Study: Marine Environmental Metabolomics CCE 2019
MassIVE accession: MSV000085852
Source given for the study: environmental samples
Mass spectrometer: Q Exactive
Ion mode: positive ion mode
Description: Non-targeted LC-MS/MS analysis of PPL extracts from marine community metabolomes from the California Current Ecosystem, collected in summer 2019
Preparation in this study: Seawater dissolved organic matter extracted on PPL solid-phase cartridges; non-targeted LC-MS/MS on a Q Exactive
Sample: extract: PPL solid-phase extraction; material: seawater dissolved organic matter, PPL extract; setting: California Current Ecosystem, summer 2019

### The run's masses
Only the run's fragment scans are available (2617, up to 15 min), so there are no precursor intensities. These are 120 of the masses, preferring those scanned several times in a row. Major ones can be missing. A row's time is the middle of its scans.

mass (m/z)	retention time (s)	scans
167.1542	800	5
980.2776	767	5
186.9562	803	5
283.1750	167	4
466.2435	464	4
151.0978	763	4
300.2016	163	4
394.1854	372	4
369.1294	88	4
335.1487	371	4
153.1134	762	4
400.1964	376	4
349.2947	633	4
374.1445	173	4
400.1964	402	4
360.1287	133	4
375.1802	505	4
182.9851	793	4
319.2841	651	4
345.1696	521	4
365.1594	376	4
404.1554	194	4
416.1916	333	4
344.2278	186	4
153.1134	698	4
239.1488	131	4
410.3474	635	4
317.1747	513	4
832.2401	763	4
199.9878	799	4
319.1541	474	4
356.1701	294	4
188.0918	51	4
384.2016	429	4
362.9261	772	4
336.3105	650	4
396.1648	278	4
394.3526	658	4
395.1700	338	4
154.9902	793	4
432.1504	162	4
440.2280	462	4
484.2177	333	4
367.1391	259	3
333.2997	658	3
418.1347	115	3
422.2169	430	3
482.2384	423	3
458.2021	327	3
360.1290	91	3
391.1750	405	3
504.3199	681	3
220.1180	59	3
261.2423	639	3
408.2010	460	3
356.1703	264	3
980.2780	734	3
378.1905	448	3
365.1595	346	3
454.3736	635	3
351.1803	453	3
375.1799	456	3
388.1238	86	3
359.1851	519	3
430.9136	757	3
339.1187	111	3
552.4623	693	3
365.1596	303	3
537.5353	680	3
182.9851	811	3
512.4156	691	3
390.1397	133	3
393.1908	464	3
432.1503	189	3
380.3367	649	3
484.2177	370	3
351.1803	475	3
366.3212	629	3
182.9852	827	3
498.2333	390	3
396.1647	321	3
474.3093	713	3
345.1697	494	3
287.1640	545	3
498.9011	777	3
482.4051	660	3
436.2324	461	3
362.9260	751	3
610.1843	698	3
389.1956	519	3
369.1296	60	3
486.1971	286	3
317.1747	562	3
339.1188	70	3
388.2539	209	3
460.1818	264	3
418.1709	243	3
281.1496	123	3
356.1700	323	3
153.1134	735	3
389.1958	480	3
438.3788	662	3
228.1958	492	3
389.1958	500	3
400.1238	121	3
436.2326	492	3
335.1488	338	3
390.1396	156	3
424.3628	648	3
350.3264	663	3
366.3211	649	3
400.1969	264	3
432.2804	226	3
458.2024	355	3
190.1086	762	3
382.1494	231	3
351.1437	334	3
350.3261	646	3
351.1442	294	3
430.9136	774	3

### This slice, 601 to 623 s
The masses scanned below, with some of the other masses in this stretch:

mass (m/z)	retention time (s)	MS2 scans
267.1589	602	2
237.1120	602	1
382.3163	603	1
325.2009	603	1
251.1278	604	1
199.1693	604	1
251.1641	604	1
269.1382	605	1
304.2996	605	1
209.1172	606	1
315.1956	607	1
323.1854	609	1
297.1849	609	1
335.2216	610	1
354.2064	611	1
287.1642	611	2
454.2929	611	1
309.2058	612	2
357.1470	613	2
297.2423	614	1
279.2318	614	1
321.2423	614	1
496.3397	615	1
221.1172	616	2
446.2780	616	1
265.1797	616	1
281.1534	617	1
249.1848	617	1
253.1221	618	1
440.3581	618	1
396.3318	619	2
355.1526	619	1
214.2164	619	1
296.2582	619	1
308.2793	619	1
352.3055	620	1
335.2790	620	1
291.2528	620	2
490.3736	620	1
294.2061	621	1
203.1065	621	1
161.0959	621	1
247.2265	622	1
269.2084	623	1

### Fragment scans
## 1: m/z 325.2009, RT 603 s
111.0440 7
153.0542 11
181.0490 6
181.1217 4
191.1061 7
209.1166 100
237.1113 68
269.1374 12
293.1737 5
The ion is C18H29O5+. This scan alone may not settle the call.

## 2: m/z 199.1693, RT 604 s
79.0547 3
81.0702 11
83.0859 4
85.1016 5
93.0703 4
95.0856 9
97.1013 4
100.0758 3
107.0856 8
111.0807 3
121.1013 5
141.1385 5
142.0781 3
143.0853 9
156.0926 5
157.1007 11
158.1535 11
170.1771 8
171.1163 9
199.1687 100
Likely formula C12H22O2 ([M+H]+, ion C12H23O2+).

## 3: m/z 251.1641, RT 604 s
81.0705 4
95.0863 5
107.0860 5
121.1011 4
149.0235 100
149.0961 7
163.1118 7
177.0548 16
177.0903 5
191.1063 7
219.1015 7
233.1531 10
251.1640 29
Likely formula C15H22O3 ([M+H]+, ion C15H23O3+). Much of the strong signal is not assigned to this ion.

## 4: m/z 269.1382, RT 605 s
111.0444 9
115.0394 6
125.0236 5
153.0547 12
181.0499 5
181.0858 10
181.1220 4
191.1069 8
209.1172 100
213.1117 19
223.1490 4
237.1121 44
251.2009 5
Likely formula C14H20O5 ([M+H]+, ion C14H21O5+). Estimated probability 0.97.
Assigned peaks:
  237.1121 C13H17O4+ (loss of CH4O)
  209.1172 C12H17O3+ (loss of C2H4O2)
  191.1069 C12H15O2+ (loss of C2H6O3)
  181.1220 C11H17O2+ (loss of C3H4O3)
  181.0858 C10H13O3+ (loss of C4H8O2)
  181.0499 C9H9O4+ (loss of C5H12O)
  153.0547 C8H9O3+ (loss of C6H12O2)
  125.0236 C6H5O3+ (loss of C8H16O2)
  115.0394 C5H7O3+ (loss of C9H14O2)
  111.0444 C6H7O2+ (loss of C8H14O3)
Possible structures for C14H20O5 [M+H]+ (probability):
  methyl 5-(4,4-dimethyl-2,6-dioxocyclohexyl)-5-oxopentanoate, COC(=O)CCCC(=O)C1C(=O)CC(C)(C)CC1=O, p=17%
  COC(=O)CC1CCOC(=O)C12CC(C)(C)CC2=O, p=12%
  COC(=O)CCC(O)=C1C(=O)CC(C)(C)C(C)C1=O (in silico), p=4%
  something else, p=67%

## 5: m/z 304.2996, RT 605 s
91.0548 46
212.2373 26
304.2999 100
Benzododecinium, CCCCCCCCCCCC[N+](C)(C)Cc1ccccc1 or a close isomer (C21H38N, [M]+). Estimated probability 0.97. Likely class: Benzene and substituted derivatives.
Assigned peaks:
  304.2999 C21H38N+ precursor
  212.2373 C14H30N+ (loss of C7H8)
  91.0548 C7H7+

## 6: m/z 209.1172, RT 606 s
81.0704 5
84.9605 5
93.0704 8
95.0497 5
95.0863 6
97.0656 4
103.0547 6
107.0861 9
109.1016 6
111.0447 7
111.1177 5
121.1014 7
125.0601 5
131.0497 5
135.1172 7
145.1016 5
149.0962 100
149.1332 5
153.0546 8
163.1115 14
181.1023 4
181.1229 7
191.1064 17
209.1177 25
The ion is C12H17O3+. Estimated probability 1.00.
Assigned peaks:
  209.1177 C12H17O3+ precursor
  191.1064 C12H15O2+ (loss of H2O)
  181.1229 C11H17O2+ (loss of CO)
  163.1115 C11H15O+ (loss of CH2O2)
  153.0546 C8H9O3+ (loss of C4H8)
  149.0962 C10H13O+ (loss of C2H4O2)
  145.1016 C11H13+ (loss of CH2O2 + H2O)
  135.1172 C10H15+ (loss of C2H2O3)
  131.0497 C9H7O+
  125.0601 C7H9O2+ (loss of C5H8O)
  121.1014 C9H13+ (loss of C3H4O3)
  111.1177 C8H15+ (loss of C4H2O3)
  111.0447 C6H7O2+ (loss of C6H10O)
  109.1016 C8H13+ (loss of C4H4O3)
  107.0861 C8H11+ (loss of C4H6O3)
  103.0547 C8H7+ (loss of C4H10O3)
  97.0656 C6H9O+ (loss of C6H8O2)
  95.0863 C7H11+ (loss of C5H6O3)
  95.0497 C6H7O+ (loss of C6H10O2)
  93.0704 C7H9+ (loss of C5H8O3)
  81.0704 C6H9+ (loss of C6H8O3)

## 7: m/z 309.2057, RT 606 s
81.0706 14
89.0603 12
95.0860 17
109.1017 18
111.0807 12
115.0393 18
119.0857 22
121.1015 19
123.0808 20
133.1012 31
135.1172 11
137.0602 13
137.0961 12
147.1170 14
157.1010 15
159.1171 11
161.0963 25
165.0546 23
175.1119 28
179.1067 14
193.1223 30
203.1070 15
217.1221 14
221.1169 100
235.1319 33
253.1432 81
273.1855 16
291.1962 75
The ion is C18H29O4+. Estimated probability 0.98.
Assigned peaks:
  291.1962 C18H27O3+ (loss of H2O)
  273.1855 C18H25O2+ (loss of 2 H2O)
  193.1223 C12H17O2+ (loss of C6H12O2)
  179.1067 C11H15O2+ (loss of C7H14O2)
  175.1119 C12H15O+ (loss of C6H14O3)
  165.0546 C9H9O3+ (loss of C9H20O)
  161.0963 C11H13O+ (loss of C7H16O3)
  159.1171 C12H15+ (loss of C6H14O4)
  157.1010 C12H13+
  147.1170 C11H15+ (loss of C7H14O4)
  137.0961 C9H13O+ (loss of C9H16O3)
  137.0602 C8H9O2+ (loss of C10H20O2)
  135.1172 C10H15+ (loss of C8H14O4)
  133.1012 C10H13+ (loss of C8H16O4)
  123.0808 C8H11O+ (loss of C10H18O3)
  121.1015 C9H13+ (loss of C9H16O4)
  119.0857 C9H11+ (loss of C9H18O4)
  115.0393 C5H7O3+ (loss of C13H22O)
  111.0807 C7H11O+ (loss of C11H18O3)
  109.1017 C8H13+
  95.0860 C7H11+
  81.0706 C6H9+

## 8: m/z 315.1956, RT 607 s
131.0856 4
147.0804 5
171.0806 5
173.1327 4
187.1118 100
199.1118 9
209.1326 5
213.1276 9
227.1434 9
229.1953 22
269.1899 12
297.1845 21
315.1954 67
Level 3: C20H26O3 | [M+H]+ | 1,4a-dimethyl-9-oxo-7-propan-2-yl-3,4,10,10a-tetrahydro-2H-phenanthrene-1-carboxylic acid or isomer | CC(C)c1ccc2c(c1)C(=O)CC1C(C)(C(=O)O)CCCC21C.
Assigned peaks:
  315.1954 C20H27O3+ precursor
  269.1899 C19H25O+ (loss of CH2O2)
  227.1434 C16H19O+ (loss of C4H8O2)
  213.1276 C15H17O+ (loss of C5H10O2)
  209.1326 C16H17+ (loss of C4H10O3)
  199.1118 C14H15O+ (loss of C6H12O2)
  187.1118 C13H15O+ (loss of C7H12O2)
  173.1327 C13H17+ (loss of C7H10O3)
  171.0806 C12H11O+ (loss of C8H16O2)
  147.0804 C10H11O+ (loss of C10H16O2)
  131.0856 C10H11+ (loss of C10H16O3)

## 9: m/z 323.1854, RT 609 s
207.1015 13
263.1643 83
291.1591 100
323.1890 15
Likely formula C18H26O5 ([M+H]+, ion C18H27O5+). Estimated probability 0.96.
Assigned peaks:
  323.1890 C18H27O5+ precursor
  291.1591 C17H23O4+ (loss of CH4O)
  263.1643 C16H23O3+ (loss of C2H4O2)
  207.1015 C12H15O3+ (loss of C6H12O2)

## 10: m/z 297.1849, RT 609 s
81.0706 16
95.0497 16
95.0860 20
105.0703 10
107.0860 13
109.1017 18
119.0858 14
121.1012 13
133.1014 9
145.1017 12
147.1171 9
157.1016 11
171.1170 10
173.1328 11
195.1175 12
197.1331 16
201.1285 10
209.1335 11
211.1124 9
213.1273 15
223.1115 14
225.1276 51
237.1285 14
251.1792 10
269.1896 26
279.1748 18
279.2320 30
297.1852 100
Elutes with scan 8, and the two masses fit one molecule, C20H26O3, as [M+H]+ there and [M+H-H2O]+ here. That would make the ion C20H25O2+.
Assigned peaks:
  297.1852 C20H25O2+ precursor
  279.1748 C20H23O+ (loss of H2O)
  237.1285 C17H17O+ (loss of C3H8O)
  225.1276 C16H17O+ (loss of C4H8O)
  223.1115 C16H15O+ (loss of C4H10O)
  213.1273 C15H17O+ (loss of C5H8O)
  211.1124 C15H15O+ (loss of C5H10O)
  209.1335 C16H17+ (loss of C4H8O2)
  201.1285 C14H17O+ (loss of C6H8O)
  197.1331 C15H17+ (loss of C5H8O2)
  195.1175 C15H15+ (loss of C5H10O2)
  173.1328 C13H17+ (loss of C7H8O2)
  171.1170 C13H15+ (loss of C7H10O2)
  157.1016 C12H13+ (loss of C8H12O2)
  147.1171 C11H15+ (loss of C9H10O2)
  145.1017 C11H13+ (loss of C9H12O2)
  133.1014 C10H13+ (loss of C10H12O2)
  121.1012 C9H13+ (loss of C11H12O2)
  119.0858 C9H11+ (loss of C11H14O2)
  109.1017 C8H13+ (loss of C12H12O2)
  107.0860 C8H11+ (loss of C12H14O2)
  105.0703 C8H9+ (loss of C12H16O2)
  95.0860 C7H11+
  95.0497 C6H7O+
  81.0706 C6H9+

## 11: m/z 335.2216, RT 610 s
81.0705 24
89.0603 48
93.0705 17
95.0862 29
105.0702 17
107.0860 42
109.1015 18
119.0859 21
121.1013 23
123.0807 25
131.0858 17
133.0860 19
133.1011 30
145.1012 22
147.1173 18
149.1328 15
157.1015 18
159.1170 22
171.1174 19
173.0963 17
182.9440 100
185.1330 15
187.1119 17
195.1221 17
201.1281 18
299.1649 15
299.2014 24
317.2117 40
Likely formula C20H30O4 ([M+H]+, ion C20H31O4+). Estimated probability 0.93.
Assigned peaks:
  317.2117 C20H29O3+ (loss of H2O)
  299.2014 C20H27O2+ (loss of 2 H2O)
  201.1281 C14H17O+ (loss of C6H14O3)
  187.1119 C13H15O+ (loss of C7H16O3)
  185.1330 C14H17+ (loss of C6H14O4)
  173.0963 C12H13O+ (loss of C8H18O3)
  171.1174 C13H15+ (loss of C7H16O4)
  159.1170 C12H15+ (loss of C8H16O4)
  157.1015 C12H13+ (loss of C8H18O4)
  149.1328 C11H17+ (loss of C9H14O4)
  147.1173 C11H15+ (loss of C9H16O4)
  145.1012 C11H13+ (loss of C9H18O4)
  133.1011 C10H13+
  131.0858 C10H11+
  123.0807 C8H11O+
  121.1013 C9H13+
  119.0859 C9H11+
  109.1015 C8H13+
  107.0860 C8H11+
  105.0702 C8H9+
  95.0862 C7H11+
  93.0705 C7H9+
  81.0705 C6H9+

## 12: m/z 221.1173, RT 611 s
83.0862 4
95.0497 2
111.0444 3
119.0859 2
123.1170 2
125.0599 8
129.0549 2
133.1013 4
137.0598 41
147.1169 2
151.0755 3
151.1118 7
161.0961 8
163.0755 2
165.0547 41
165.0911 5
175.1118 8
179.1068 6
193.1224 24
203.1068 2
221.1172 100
The ion is C13H17O3+. Estimated probability 1.00.
Assigned peaks:
  221.1172 C13H17O3+ precursor
  203.1068 C13H15O2+ (loss of H2O)
  193.1224 C12H17O2+ (loss of CO)
  179.1068 C11H15O2+ (loss of C2H2O)
  175.1118 C12H15O+ (loss of CH2O2)
  165.0911 C10H13O2+ (loss of C3H4O)
  165.0547 C9H9O3+ (loss of C4H8)
  163.0755 C10H11O2+ (loss of C3H6O)
  161.0961 C11H13O+ (loss of C2H4O2)
  151.1118 C10H15O+ (loss of C3H2O2)
  151.0755 C9H11O2+ (loss of C4H6O)
  147.1169 C11H15+ (loss of C2H2O3)
  137.0598 C8H9O2+ (loss of C5H8O)
  133.1013 C10H13+ (loss of C3H4O3)
  129.0549 C6H9O3+ (loss of C7H8)
  125.0599 C7H9O2+ (loss of C6H8O)
  123.1170 C9H15+ (loss of C4H2O3)
  119.0859 C9H11+ (loss of C4H6O3)
  111.0444 C6H7O2+ (loss of C7H10O)
  95.0497 C6H7O+ (loss of C7H10O2)
  83.0862 C6H11+ (loss of C7H6O3)

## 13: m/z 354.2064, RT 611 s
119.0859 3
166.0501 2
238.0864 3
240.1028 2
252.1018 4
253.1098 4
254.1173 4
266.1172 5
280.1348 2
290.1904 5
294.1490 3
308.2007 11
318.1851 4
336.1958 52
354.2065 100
The ion is C22H28NO3+.

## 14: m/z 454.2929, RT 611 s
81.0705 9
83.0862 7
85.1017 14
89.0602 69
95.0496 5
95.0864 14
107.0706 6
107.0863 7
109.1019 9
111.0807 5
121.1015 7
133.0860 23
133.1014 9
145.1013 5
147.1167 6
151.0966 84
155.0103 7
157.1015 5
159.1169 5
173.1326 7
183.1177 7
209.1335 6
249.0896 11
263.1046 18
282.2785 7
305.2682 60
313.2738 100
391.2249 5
Level 3: LPE 16:0 | C21H44NO7P | [M+H]+.
Assigned peaks:
  391.2249 C19H36O6P+
  313.2738 C19H37O3+ (loss of C2H8NO4P)
  249.0896 C10H18O5P+
  209.1335 C16H17+
  183.1177 C14H15+
  173.1326 C13H17+
  159.1169 C12H15+
  157.1015 C12H13+
  155.0103 C3H8O5P+
  151.0966 C6H15O4+
  147.1167 C11H15+
  145.1013 C11H13+
  133.1014 C10H13+
  133.0860 C6H13O3+
  121.1015 C9H13+
  111.0807 C7H11O+
  109.1019 C8H13+
  107.0863 C8H11+
  107.0706 C4H11O3+
  95.0864 C7H11+
  95.0496 C6H7O+
  89.0602 C4H9O2+
  85.1017 C6H13+
  83.0862 C6H11+
  81.0705 C6H9+

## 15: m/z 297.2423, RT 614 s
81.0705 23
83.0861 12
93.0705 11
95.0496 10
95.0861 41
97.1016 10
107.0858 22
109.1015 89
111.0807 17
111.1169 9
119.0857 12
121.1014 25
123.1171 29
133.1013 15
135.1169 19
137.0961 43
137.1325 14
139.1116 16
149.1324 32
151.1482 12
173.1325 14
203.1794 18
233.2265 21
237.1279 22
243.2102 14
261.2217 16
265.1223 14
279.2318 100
The ion is C18H33O3+. Estimated probability 1.00.
Assigned peaks:
  279.2318 C18H31O2+ (loss of H2O)
  261.2217 C18H29O+ (loss of 2 H2O)
  233.2265 C17H29+ (loss of CH2O2 + H2O)
  203.1794 C15H23+
  151.1482 C11H19+ (loss of C7H14O3)
  149.1324 C11H17+ (loss of C7H16O3)
  139.1116 C9H15O+ (loss of C9H18O2)
  137.1325 C10H17+ (loss of C8H16O3)
  137.0961 C9H13O+ (loss of C9H20O2)
  135.1169 C10H15+ (loss of C8H18O3)
  133.1013 C10H13+
  123.1171 C9H15+ (loss of C9H18O3)
  121.1014 C9H13+ (loss of C9H20O3)
  119.0857 C9H11+
  111.1169 C8H15+ (loss of C10H18O3)
  111.0807 C7H11O+ (loss of C11H22O2)
  109.1015 C8H13+ (loss of C10H20O3)
  107.0858 C8H11+ (loss of C10H22O3)
  97.1016 C7H13+
  95.0861 C7H11+
  95.0496 C6H7O+
  93.0705 C7H9+
  83.0861 C6H11+
  81.0705 C6H9+

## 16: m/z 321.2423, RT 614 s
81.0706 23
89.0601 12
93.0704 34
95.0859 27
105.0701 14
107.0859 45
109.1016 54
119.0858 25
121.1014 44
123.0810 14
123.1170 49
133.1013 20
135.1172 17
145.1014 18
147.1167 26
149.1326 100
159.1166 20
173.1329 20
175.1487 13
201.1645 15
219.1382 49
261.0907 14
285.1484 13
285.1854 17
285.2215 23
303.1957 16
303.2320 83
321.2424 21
Likely formula C20H32O3 ([M+H]+, ion C20H33O3+). Estimated probability 0.82. Likely class: Prenol lipids.
Assigned peaks:
  321.2424 C20H33O3+ precursor
  303.2320 C20H31O2+ (loss of H2O)
  285.2215 C20H29O+ (loss of 2 H2O)
  219.1382 C14H19O2+ (loss of C6H14O)
  201.1645 C15H21+ (loss of C5H12O3)
  175.1487 C13H19+ (loss of C7H14O3)
  173.1329 C13H17+ (loss of C7H16O3)
  159.1166 C12H15+ (loss of C8H18O3)
  149.1326 C11H17+ (loss of C9H16O3)
  147.1167 C11H15+ (loss of C9H18O3)
  145.1014 C11H13+ (loss of C9H20O3)
  135.1172 C10H15+ (loss of C10H18O3)
  133.1013 C10H13+ (loss of C10H20O3)
  123.1170 C9H15+ (loss of C11H18O3)
  123.0810 C8H11O+ (loss of C12H22O2)
  121.1014 C9H13+
  119.0858 C9H11+
  109.1016 C8H13+
  107.0859 C8H11+
  105.0701 C8H9+
  95.0859 C7H11+
  93.0704 C7H9+
  81.0706 C6H9+

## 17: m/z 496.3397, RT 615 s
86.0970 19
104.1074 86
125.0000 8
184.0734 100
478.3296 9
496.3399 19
LPC 16:0, C24H50NO7P, [M+H]+; lysophosphatidylcholine by its class-specific fragments.
Assigned peaks:
  496.3399 C24H51NO7P+ precursor
  478.3296 C24H49NO6P+ (loss of H2O)
  184.0734 C5H15NO4P+
  125.0000 C2H6O4P+
  104.1074 C5H14NO+
  86.0970 C5H12N+

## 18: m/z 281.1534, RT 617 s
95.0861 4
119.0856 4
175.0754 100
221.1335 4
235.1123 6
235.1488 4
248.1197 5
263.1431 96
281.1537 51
Likely formula C19H20O2 ([M+H]+, ion C19H21O2+). Estimated probability 0.82.
Assigned peaks:
  281.1537 C19H21O2+ precursor
  263.1431 C19H19O+ (loss of H2O)
  235.1488 C18H19+ (loss of CH2O2)
  235.1123 C17H15O+ (loss of C2H6O)
  221.1335 C17H17+ (loss of C2H4O2)
  175.0754 C11H11O2+ (loss of C8H10)
  119.0856 C9H11+ (loss of C10H10O2)
  95.0861 C7H11+ (loss of C12H10O2)

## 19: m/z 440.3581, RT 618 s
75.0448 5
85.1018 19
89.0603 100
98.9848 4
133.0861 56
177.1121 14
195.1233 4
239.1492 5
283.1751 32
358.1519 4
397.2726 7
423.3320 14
Likely formula C22H46O7 ([M+NH4]+, ion C22H50NO7+). Estimated probability 0.97. Likely class: Organooxygen compounds.
Assigned peaks:
  423.3320 C22H47O7+ (loss of NH3)
  239.1492 C10H23O6+
  195.1233 C8H19O5+
  177.1121 C8H17O4+
  133.0861 C6H13O3+
  89.0603 C4H9O2+
  85.1018 C6H13+
  75.0448 C3H7O2+
Possible structures for C22H46O7 [M+NH4]+ (probability):
  CCCCCCCCCCOCCOCCOCCOCCOCCOCCO, p=45%
  CC(C)CCCCCCCOCCOCCOCCOCCOCCOCCO, p=6%
  something else, p=49%

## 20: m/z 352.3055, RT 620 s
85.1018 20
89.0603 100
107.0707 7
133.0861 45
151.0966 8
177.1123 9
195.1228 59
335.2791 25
Likely formula C18H38O5 ([M+NH4]+, ion C18H42NO5+). Estimated probability 0.99. Likely class: Organooxygen compounds.
Assigned peaks:
  195.1228 C8H19O5+ (loss of C10H23N)
  151.0966 C6H15O4+
  107.0707 C4H11O3+
  85.1018 C6H13+
Possible structures for C18H38O5 [M+NH4]+ (probability):
  2-[2-[2-(2-decoxyethoxy)ethoxy]ethoxy]ethanol, CCCCCCCCCCOCCOCCOCCOCCO, p=37%
  2-[2-[2-[2-(8-methylnonoxy)ethoxy]ethoxy]ethoxy]ethanol, CC(C)CCCCCCCOCCOCCOCCOCCO, p=5%
  something else, p=58%

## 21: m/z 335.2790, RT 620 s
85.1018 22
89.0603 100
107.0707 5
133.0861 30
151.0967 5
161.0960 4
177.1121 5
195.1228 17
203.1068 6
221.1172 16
Appears at about the same time as scan 20, and the two masses fit one molecule, C18H38O5, as [M+NH4]+ there and [M+H]+ here. So this ion is probably C18H39O5+.
Assigned peaks:
  195.1228 C8H19O5+ (loss of C10H20)
  151.0967 C6H15O4+ (loss of C12H24O)
  107.0707 C4H11O3+
  85.1018 C6H13+

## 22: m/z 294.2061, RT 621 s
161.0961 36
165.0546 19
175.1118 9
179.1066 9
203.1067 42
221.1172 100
The ion is C17H28NO3+. Estimated probability 1.00. Likely class: Benzene and substituted derivatives.
Assigned peaks:
  221.1172 C13H17O3+ (loss of C4H11N)
  179.1066 C11H15O2+ (loss of C6H13NO)
  175.1118 C12H15O+ (loss of C5H13NO2)
  165.0546 C9H9O3+ (loss of C8H19N)
  161.0961 C11H13O+ (loss of C6H15NO2)

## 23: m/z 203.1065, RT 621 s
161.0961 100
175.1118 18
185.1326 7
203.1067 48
The ion is C13H15O2+. Estimated probability 1.00.
Assigned peaks:
  203.1067 C13H15O2+ precursor
  175.1118 C12H15O+ (loss of CO)
  161.0961 C11H13O+ (loss of C2H2O)

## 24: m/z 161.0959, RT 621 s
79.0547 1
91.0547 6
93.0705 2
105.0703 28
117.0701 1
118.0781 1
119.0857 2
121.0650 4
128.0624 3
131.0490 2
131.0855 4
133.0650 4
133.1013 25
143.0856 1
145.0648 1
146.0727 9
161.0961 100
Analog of 4-Phenyl-3-buten-2-one (CC(=O)C=Cc1ccccc1); mass difference +14.0157, +CH2. (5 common, 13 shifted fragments) Ion C11H13O+, neutral C11H12O. Probably one more CH2 (methylated form or homolog); the site is not known.
Assigned peaks:
  161.0961 C11H13O+ precursor
  146.0727 C10H10O+•
  145.0648 C10H9O+ (loss of CH4)
  143.0856 C11H11+ (loss of H2O)
  133.1013 C10H13+ (loss of CO)
  131.0855 C10H11+ (loss of CH2O)
  131.0490 C9H7O+ (loss of C2H6)
  128.0624 C10H8+•
  121.0650 C8H9O+ (loss of C3H4)
  119.0857 C9H11+ (loss of C2H2O)
  117.0701 C9H9+ (loss of C2H4O)
  105.0703 C8H9+ (loss of C3H4O)
  93.0705 C7H9+ (loss of C4H4O)
  91.0547 C7H7+ (loss of C4H6O)
  79.0547 C6H7+ (loss of C5H6O)

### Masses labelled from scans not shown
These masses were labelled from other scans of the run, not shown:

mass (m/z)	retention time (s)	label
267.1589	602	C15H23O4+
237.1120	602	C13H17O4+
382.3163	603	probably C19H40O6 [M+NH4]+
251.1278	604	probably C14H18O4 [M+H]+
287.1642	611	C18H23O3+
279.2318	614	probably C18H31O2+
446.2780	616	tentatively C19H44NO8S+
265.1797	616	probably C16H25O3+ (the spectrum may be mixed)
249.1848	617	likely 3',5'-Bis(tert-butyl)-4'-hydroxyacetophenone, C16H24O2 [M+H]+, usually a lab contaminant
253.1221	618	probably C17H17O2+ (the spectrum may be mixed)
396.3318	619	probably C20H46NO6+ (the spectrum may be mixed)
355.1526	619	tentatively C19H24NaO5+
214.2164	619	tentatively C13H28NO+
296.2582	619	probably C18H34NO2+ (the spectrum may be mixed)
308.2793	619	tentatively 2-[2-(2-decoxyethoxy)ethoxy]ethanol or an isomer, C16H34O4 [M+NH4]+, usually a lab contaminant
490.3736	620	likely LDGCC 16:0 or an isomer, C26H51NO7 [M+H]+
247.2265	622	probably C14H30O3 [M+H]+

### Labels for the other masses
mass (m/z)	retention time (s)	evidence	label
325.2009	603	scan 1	probably C18H29O5+
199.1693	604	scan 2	probably C12H22O2 [M+H]+
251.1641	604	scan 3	probably C15H22O3 [M+H]+ (the spectrum may be mixed)
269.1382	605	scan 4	probably C14H20O5 [M+H]+
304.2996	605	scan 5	Benzododecinium or an isomer, C21H38N [M]+, usually a lab contaminant
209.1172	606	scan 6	C12H17O3+
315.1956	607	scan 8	tentatively 1,4a-dimethyl-9-oxo-7-propan-2-yl-3,4,10,10a-tetrahydro-2H-phenanthrene-1-carboxylic acid or an isomer, C20H26O3 [M+H]+
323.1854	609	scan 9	probably C18H26O5 [M+H]+
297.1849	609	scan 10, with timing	probably [M+H-H2O]+ of the molecule that gives 315.1956 (C20H26O3)
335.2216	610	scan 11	probably C20H30O4 [M+H]+
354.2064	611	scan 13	probably C22H28NO3+
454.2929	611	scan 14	LPE 16:0, C21H44NO7P [M+H]+
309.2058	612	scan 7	C18H29O4+
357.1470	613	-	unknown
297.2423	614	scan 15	C18H33O3+
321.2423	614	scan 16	probably C20H32O3 [M+H]+
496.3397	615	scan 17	LPC 16:0, C24H50NO7P [M+H]+
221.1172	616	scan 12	C13H17O3+
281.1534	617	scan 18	probably C19H20O2 [M+H]+
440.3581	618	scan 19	probably C22H46O7 [M+NH4]+
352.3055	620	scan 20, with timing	probably [M+NH4]+ of the molecule that gives 335.2790 (C18H38O5)
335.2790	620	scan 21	probably C18H38O5 [M+H]+
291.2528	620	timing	probably [M+H]+ of the molecule that gives 308.2793 (tentatively 2-[2-(2-decoxyethoxy)ethoxy]ethanol or an isomer), usually a lab contaminant
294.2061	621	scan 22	C17H28NO3+
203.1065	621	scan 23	C13H15O2+
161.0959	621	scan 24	C11H13O+
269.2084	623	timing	probably [M+Na]+ of the molecule that gives 247.2265 (C14H30O3)

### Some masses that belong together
- At 607 s, 2 masses probably come from one molecule, tentatively 1,4a-dimethyl-9-oxo-7-propan-2-yl-3,4,10,10a-tetrahydro-2H-phenanthrene-1-carboxylic acid or an isomer (C20H26O3): 315.1956 [M+H]+ and 297.1849 [M+H-H2O]+.
- At 619 s, 2 masses probably come from one molecule, tentatively 2-[2-(2-decoxyethoxy)ethoxy]ethanol or an isomer (C16H34O4), usually a lab contaminant: 308.2793 [M+NH4]+ and 291.2528 [M+H]+.
- At 620 s, 2 masses probably come from one molecule, C18H38O5: 335.2790 [M+H]+ and 352.3055 [M+NH4]+.
- At 622 s, 2 masses probably come from one molecule, C14H30O3: 247.2265 [M+H]+ and 269.2084 [M+Na]+.